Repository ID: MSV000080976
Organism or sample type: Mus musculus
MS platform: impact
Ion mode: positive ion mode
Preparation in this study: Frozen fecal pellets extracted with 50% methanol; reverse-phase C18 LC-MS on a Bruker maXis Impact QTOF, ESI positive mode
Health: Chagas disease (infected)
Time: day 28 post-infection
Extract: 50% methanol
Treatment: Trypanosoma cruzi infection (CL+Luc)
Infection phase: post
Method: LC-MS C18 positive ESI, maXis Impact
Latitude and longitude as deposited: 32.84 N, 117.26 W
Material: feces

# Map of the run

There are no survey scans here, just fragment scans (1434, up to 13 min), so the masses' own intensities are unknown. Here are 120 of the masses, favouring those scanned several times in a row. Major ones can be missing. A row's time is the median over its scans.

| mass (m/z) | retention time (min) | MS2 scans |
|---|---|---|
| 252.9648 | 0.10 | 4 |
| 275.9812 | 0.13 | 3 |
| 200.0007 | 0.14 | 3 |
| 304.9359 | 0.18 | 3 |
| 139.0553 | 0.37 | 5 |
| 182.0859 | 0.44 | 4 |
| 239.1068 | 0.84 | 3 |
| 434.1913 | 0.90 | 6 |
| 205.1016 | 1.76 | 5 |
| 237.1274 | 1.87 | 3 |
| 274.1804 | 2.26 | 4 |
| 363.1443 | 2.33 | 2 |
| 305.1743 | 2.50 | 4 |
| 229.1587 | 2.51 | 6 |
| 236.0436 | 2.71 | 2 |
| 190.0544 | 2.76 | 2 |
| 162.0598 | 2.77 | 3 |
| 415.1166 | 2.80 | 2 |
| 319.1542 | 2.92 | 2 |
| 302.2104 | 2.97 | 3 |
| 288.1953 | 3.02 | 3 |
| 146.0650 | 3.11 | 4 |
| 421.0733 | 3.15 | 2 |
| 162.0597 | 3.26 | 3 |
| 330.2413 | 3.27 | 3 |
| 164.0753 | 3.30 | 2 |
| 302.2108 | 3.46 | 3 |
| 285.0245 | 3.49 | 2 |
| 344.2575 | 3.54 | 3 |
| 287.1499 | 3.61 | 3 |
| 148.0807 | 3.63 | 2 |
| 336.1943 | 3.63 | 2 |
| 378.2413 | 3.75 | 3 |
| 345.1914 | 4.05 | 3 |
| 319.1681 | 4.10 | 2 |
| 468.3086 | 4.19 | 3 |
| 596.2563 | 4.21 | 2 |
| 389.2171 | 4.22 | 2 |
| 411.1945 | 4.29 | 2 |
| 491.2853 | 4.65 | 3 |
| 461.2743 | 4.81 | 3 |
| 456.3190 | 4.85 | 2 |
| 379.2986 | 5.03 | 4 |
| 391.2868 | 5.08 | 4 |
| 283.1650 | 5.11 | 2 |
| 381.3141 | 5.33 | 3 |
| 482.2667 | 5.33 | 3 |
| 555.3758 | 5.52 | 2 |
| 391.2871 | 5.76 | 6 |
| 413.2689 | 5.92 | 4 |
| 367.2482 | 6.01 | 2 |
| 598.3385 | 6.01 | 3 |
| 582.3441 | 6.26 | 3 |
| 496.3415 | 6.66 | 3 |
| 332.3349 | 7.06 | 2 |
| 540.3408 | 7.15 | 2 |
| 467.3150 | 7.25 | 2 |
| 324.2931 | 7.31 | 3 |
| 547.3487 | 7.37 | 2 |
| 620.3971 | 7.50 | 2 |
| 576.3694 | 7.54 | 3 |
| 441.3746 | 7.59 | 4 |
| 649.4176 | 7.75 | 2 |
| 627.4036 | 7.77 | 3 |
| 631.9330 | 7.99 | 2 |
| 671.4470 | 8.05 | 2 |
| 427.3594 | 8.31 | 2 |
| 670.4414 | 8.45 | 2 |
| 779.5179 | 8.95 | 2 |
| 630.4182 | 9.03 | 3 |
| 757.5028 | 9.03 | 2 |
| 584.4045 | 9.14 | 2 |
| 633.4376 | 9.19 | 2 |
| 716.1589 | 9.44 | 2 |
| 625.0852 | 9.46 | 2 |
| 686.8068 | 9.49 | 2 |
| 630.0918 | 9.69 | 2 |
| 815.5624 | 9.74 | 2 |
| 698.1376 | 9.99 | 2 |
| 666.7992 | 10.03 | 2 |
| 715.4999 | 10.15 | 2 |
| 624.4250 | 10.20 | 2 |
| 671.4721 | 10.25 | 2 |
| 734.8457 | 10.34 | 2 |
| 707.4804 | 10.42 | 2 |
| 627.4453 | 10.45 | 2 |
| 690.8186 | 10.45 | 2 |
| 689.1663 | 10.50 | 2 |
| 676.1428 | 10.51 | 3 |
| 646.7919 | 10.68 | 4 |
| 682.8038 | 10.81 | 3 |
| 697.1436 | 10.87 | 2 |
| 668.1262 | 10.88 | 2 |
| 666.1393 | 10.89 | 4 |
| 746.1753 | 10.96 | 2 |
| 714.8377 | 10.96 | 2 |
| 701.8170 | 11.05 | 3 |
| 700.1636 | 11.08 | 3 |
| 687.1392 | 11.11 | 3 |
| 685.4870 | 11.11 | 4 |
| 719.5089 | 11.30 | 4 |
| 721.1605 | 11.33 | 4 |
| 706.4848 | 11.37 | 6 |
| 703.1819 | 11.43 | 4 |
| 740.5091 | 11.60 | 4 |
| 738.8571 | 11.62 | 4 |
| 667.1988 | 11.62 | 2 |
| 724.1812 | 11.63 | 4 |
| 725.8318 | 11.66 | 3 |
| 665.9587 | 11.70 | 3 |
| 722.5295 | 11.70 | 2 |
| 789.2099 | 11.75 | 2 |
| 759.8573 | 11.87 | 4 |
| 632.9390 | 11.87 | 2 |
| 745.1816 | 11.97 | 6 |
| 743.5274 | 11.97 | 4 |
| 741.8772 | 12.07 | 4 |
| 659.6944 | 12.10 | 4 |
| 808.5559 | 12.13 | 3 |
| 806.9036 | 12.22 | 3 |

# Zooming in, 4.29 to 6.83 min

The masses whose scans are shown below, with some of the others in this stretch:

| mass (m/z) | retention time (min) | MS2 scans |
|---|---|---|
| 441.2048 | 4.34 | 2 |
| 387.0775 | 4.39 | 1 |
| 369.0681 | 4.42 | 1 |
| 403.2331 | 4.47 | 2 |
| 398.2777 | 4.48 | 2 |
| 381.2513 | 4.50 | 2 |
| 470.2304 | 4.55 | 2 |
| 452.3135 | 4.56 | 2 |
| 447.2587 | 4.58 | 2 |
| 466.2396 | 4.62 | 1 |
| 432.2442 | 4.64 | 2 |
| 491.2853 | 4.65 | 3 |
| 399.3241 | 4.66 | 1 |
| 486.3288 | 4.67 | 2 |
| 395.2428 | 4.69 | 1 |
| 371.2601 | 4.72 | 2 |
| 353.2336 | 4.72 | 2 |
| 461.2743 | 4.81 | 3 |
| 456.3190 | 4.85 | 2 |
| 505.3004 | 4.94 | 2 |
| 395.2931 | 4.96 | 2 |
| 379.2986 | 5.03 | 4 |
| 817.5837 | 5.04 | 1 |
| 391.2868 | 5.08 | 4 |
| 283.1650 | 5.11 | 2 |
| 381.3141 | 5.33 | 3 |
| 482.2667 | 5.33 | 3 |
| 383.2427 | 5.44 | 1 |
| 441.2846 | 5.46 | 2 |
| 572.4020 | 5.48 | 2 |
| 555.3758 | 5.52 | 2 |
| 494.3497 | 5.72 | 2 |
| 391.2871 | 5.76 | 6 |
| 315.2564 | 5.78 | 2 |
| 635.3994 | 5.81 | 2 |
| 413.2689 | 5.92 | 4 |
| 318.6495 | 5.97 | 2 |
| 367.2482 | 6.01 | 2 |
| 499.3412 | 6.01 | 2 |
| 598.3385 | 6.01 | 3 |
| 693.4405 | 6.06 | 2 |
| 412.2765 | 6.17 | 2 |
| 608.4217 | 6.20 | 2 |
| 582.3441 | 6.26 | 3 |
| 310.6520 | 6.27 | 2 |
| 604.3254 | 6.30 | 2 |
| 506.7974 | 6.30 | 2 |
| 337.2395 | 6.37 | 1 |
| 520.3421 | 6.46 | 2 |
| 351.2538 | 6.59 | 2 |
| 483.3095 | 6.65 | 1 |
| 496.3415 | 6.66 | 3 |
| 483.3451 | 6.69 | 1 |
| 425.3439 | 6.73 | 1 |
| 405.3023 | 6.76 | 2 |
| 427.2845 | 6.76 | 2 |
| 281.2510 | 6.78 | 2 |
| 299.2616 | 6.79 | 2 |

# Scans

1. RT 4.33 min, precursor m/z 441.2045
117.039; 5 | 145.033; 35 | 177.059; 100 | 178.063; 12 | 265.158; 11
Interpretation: C24H28N2O6, seen as [M+H]+. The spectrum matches Diferuloyl putrescine, COc1cc(C=CC(=O)NCCCCNC(=O)C=Cc2ccc(O)c(OC)c2)ccc1O (MSI level 2). Compound class: Phenols.

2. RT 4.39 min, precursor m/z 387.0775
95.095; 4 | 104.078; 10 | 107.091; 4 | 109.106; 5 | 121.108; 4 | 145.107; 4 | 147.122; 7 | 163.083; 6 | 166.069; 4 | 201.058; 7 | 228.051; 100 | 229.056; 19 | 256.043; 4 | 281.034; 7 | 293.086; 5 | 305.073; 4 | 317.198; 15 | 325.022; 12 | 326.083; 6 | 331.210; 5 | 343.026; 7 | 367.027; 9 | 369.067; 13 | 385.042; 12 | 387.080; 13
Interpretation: Level 4: C15H12FN8O2S+.
Fragment ions: m/z 387.080 C15H12FN8O2S+ precursor; m/z 369.067 C15H10FN8OS+ (H2O lost)

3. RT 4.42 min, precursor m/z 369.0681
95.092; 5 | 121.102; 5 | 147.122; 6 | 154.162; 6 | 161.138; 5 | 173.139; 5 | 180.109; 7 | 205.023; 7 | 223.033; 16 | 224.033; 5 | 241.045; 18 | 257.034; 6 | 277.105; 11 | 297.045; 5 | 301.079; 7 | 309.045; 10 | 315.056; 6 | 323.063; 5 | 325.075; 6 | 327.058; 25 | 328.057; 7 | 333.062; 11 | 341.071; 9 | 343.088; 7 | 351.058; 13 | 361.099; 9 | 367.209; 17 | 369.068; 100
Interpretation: Precursor loses H2O to 351.058, C2H2O to 327.058, CH2O2 to 323.063, C2H4O2 to 309.045. Small ions: 121.102 C9H13+.

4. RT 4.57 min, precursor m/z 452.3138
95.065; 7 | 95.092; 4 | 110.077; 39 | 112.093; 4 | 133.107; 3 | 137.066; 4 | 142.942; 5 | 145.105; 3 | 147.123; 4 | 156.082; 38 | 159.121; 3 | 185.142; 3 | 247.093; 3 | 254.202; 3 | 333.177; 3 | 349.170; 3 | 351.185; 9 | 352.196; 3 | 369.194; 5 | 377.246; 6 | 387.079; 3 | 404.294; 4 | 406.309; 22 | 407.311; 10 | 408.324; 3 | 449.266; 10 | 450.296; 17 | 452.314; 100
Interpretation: Composition C24H42N3O5+; not identified further. This scan alone may not settle the call.

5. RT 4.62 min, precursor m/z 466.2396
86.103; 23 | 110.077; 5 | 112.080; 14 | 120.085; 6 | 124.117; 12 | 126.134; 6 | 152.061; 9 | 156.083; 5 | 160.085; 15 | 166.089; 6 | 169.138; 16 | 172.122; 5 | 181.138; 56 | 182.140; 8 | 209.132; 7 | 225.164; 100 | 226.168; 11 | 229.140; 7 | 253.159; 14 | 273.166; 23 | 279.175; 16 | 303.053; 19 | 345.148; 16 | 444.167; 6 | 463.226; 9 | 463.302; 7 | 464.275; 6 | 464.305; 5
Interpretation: Likely formula C23H35N3O5S ([M+H]+, ion C23H36N3O5S+). (p = 0.86).
Fragment ions: m/z 229.140 C11H21N2OS+; m/z 225.164 C17H21+; m/z 166.089 C6H16NO2S+; m/z 156.083 C11H10N+; m/z 120.085 C5H14NS+

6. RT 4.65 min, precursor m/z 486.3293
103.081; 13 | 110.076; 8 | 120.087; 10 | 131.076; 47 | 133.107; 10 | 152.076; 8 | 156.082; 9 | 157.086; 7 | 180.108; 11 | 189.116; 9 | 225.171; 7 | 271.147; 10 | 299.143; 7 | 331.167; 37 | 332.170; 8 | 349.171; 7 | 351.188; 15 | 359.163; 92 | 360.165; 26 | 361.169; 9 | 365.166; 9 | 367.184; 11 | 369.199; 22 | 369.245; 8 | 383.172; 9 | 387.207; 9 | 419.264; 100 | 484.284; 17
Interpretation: Small ions: 156.082 C11H10N+.

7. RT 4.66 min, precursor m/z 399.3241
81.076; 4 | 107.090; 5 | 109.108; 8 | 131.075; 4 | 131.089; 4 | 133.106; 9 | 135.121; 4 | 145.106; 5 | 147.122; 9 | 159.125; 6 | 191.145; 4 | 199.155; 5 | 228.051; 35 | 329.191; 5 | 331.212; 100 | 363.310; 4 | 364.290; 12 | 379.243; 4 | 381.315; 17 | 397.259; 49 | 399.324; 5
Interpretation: Tentative composition C22H43N2O4+. Another ion of the same compound would help confirm this. Some main peaks are unassigned, so the spectrum may be mixed.

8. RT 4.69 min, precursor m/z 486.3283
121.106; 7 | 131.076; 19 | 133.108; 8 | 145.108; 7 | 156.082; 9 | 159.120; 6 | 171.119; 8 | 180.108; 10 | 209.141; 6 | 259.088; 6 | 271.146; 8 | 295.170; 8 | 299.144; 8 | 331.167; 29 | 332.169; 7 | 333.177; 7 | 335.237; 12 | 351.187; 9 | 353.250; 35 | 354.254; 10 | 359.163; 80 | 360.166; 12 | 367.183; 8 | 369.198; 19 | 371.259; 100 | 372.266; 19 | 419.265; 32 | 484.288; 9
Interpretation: Small ions: 171.119 C13H15+, 156.082 C11H10N+, 145.108 C5H13N4O+.

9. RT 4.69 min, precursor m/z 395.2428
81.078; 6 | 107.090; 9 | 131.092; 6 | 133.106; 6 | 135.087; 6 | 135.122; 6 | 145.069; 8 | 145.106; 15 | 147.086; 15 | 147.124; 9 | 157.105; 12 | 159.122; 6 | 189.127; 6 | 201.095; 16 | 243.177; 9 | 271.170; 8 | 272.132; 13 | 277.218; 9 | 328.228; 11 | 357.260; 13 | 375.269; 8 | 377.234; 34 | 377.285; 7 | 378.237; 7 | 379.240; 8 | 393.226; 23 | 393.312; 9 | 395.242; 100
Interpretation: Tentative composition C20H36NaO6+.

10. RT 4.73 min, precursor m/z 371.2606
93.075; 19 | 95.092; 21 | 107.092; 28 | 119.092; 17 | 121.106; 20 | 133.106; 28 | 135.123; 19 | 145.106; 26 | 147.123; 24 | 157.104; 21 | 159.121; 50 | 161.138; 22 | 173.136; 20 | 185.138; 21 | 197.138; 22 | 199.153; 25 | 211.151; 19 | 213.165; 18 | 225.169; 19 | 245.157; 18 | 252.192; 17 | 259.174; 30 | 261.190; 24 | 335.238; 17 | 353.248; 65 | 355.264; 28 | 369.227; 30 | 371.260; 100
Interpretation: Composition C24H35O3+; not identified further. Some main peaks are unassigned, so the spectrum may be mixed.

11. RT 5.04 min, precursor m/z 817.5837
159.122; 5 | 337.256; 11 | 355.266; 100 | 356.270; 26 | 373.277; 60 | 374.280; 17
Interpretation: Tentative composition C48H81O10+. (p = 0.72).
Fragment ions: m/z 373.277 C24H37O3+; m/z 355.266 C24H35O2+; m/z 337.256 C24H33O+

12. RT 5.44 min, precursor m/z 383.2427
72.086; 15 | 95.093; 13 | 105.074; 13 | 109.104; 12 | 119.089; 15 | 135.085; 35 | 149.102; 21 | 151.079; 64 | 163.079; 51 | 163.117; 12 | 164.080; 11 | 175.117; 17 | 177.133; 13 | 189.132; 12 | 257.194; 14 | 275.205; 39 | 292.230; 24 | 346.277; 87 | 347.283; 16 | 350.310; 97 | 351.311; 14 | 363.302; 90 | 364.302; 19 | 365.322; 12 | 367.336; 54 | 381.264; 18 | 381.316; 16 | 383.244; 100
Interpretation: Tentative composition C21H35O6+. This spectrum alone may not be enough to confirm it. Some main peaks are unassigned, so the spectrum may be mixed.

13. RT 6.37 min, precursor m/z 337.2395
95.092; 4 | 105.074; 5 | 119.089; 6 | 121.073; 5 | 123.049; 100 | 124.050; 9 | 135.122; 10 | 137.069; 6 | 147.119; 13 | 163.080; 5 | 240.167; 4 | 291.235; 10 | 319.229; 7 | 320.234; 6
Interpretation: Tentative composition C20H33O4+. This scan alone may not settle the call. Some main peaks are unassigned, so the spectrum may be mixed.

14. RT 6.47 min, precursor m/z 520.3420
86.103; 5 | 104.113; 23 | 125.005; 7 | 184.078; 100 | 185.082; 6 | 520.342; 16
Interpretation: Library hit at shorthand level: LPC 18:2 | C26H50NO7P | [M+H]+. Double-bond position and branching are not determined. Compound class: lysophosphatidylcholine.
Fragment ions: m/z 520.342 C26H51NO7P+ precursor; m/z 184.078 C12H10NO+

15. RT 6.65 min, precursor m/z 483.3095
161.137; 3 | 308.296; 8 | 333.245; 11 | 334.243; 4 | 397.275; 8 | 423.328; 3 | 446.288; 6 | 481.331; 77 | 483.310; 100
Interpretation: Composition C28H44NaO5+; not identified further. Another ion of the same compound would help confirm this.

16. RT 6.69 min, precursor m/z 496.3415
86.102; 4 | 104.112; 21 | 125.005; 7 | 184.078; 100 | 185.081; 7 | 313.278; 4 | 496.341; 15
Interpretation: Composition C24H51NO7P+; not identified further. (p = 1.00). Likely class: Glycerophospholipids.
Fragment ions: m/z 496.341 C24H51NO7P+ precursor; m/z 313.278 C19H37O3+ (C5H14NO4P lost); m/z 184.078 C12H10NO+

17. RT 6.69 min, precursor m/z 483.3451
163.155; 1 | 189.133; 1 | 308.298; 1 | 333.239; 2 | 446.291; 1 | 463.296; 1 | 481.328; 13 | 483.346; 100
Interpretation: Ranked ion formulas (unconfirmed): C26H47N2O6+, score 0.27.

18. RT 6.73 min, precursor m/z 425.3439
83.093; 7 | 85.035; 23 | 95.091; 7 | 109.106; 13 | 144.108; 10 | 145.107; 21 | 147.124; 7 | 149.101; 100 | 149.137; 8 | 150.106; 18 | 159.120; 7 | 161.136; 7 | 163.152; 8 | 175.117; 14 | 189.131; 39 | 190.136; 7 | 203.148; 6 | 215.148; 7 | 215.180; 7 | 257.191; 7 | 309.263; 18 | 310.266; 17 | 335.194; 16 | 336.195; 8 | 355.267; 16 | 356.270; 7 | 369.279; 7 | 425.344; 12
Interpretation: Tentative composition C29H45O2+. Some main peaks are unassigned, so the spectrum may be mixed.

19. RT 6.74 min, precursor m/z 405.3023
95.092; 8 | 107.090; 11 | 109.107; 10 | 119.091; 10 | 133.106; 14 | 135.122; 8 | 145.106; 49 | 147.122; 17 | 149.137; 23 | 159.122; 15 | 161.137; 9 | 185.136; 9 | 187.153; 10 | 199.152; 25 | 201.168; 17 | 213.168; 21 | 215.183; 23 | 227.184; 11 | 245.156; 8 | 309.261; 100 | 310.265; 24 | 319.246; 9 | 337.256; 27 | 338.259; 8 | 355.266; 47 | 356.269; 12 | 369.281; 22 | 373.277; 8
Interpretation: Composition C25H41O4+; not identified further. This scan alone may not settle the call. Some main peaks are unassigned, so the spectrum may be mixed.

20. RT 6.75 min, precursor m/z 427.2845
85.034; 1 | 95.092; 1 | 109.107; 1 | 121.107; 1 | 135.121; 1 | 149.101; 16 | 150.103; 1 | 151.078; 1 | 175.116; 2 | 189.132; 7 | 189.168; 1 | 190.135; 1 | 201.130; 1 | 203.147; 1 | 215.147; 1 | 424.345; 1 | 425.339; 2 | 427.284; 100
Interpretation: Tentative composition C25H40NaO4+. Another ion of the same compound would help confirm this.

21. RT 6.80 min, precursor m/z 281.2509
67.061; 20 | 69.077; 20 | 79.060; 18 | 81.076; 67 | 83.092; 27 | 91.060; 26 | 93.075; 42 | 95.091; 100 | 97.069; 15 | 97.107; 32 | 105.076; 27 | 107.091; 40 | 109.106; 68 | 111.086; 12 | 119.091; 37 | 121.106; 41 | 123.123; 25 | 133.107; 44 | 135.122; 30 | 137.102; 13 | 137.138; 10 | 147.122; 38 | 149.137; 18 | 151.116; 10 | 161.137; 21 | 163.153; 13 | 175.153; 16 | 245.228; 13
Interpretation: Composition C18H33O2+; not identified further. Some main peaks are unassigned, so the spectrum may be mixed.

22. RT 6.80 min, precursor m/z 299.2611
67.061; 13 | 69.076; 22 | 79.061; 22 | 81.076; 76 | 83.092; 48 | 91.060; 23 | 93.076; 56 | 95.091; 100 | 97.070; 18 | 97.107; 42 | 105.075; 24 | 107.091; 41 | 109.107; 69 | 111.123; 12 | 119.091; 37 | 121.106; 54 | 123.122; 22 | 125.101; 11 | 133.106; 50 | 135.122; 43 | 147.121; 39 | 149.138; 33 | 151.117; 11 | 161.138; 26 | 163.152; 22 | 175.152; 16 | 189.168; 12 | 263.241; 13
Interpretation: Composition C18H35O3+; not identified further. Another ion of the same compound would help confirm this. Some main peaks are unassigned, so the spectrum may be mixed.

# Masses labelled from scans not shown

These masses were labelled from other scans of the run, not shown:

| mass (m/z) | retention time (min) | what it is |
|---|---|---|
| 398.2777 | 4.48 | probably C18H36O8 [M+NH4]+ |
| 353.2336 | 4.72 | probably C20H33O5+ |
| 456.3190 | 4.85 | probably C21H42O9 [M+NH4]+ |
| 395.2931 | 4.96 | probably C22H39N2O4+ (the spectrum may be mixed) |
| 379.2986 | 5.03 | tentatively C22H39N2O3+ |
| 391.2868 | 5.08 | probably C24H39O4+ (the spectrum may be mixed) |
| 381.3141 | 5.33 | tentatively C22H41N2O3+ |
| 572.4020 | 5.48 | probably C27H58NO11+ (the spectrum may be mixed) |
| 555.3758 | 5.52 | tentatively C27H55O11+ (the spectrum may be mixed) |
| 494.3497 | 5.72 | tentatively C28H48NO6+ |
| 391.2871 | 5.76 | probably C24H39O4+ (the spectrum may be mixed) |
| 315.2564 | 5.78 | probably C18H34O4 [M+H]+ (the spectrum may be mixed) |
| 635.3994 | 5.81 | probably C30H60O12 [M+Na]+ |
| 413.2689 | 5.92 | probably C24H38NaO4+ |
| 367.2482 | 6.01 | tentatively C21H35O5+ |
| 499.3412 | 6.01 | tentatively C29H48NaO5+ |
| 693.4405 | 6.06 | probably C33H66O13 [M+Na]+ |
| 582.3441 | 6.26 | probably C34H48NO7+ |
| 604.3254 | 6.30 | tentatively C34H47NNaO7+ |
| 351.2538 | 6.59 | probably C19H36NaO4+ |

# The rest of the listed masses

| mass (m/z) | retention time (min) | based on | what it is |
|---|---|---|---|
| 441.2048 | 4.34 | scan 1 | putatively Diferuloyl putrescine, C24H28N2O6 [M+H]+ |
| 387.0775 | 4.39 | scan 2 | C15H12FN8O2S+ |
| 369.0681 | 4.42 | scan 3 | unknown |
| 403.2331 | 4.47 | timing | probably [M+Na]+ of the molecule that gives 398.2777 (C18H36O8) |
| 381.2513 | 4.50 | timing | probably [M+H]+ of the molecule that gives 398.2777 (C18H36O8) |
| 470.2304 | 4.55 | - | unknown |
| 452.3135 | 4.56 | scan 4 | probably C24H42N3O5+ |
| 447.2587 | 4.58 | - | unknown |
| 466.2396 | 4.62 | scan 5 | probably C23H35N3O5S [M+H]+ |
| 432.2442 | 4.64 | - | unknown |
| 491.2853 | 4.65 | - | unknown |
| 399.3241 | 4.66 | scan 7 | tentatively C22H43N2O4+ (the spectrum may be mixed) |
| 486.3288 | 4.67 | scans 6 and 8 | unknown |
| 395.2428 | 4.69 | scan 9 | tentatively C20H36NaO6+ |
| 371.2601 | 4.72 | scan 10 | probably C24H35O3+ (the spectrum may be mixed) |
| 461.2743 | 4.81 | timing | probably [M+Na]+ of the molecule that gives 456.3190 (C21H42O9) |
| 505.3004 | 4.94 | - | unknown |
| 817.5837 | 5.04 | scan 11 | tentatively C48H81O10+ |
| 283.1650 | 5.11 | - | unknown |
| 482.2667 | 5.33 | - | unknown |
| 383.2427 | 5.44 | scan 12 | tentatively C21H35O6+ (the spectrum may be mixed) |
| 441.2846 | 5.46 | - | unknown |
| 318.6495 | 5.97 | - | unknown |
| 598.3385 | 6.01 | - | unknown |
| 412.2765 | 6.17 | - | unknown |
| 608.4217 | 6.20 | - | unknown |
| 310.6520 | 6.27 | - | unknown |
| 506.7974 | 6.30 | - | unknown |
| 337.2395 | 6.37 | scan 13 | tentatively C20H33O4+ (the spectrum may be mixed) |
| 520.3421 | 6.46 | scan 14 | putatively LPC 18:2, C26H50NO7P [M+H]+ |
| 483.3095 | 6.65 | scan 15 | probably C28H44NaO5+ |
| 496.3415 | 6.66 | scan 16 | C24H51NO7P+ |
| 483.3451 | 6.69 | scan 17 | unknown |
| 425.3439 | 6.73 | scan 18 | tentatively C29H45O2+ (the spectrum may be mixed) |
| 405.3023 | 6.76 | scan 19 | probably C25H41O4+ (the spectrum may be mixed) |
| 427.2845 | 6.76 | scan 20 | tentatively C25H40NaO4+ |
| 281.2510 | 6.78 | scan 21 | probably C18H33O2+ (the spectrum may be mixed) |
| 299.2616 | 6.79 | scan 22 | probably C18H35O3+ (the spectrum may be mixed) |

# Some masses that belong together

- At 4.48 min, 3 masses probably come from one molecule, C18H36O8: 398.2777 [M+NH4]+, 381.2513 [M+H]+ and 403.2331 [M+Na]+.
- At 4.85 min, 2 masses probably come from one molecule, C21H42O9: 456.3190 [M+NH4]+ and 461.2743 [M+Na]+.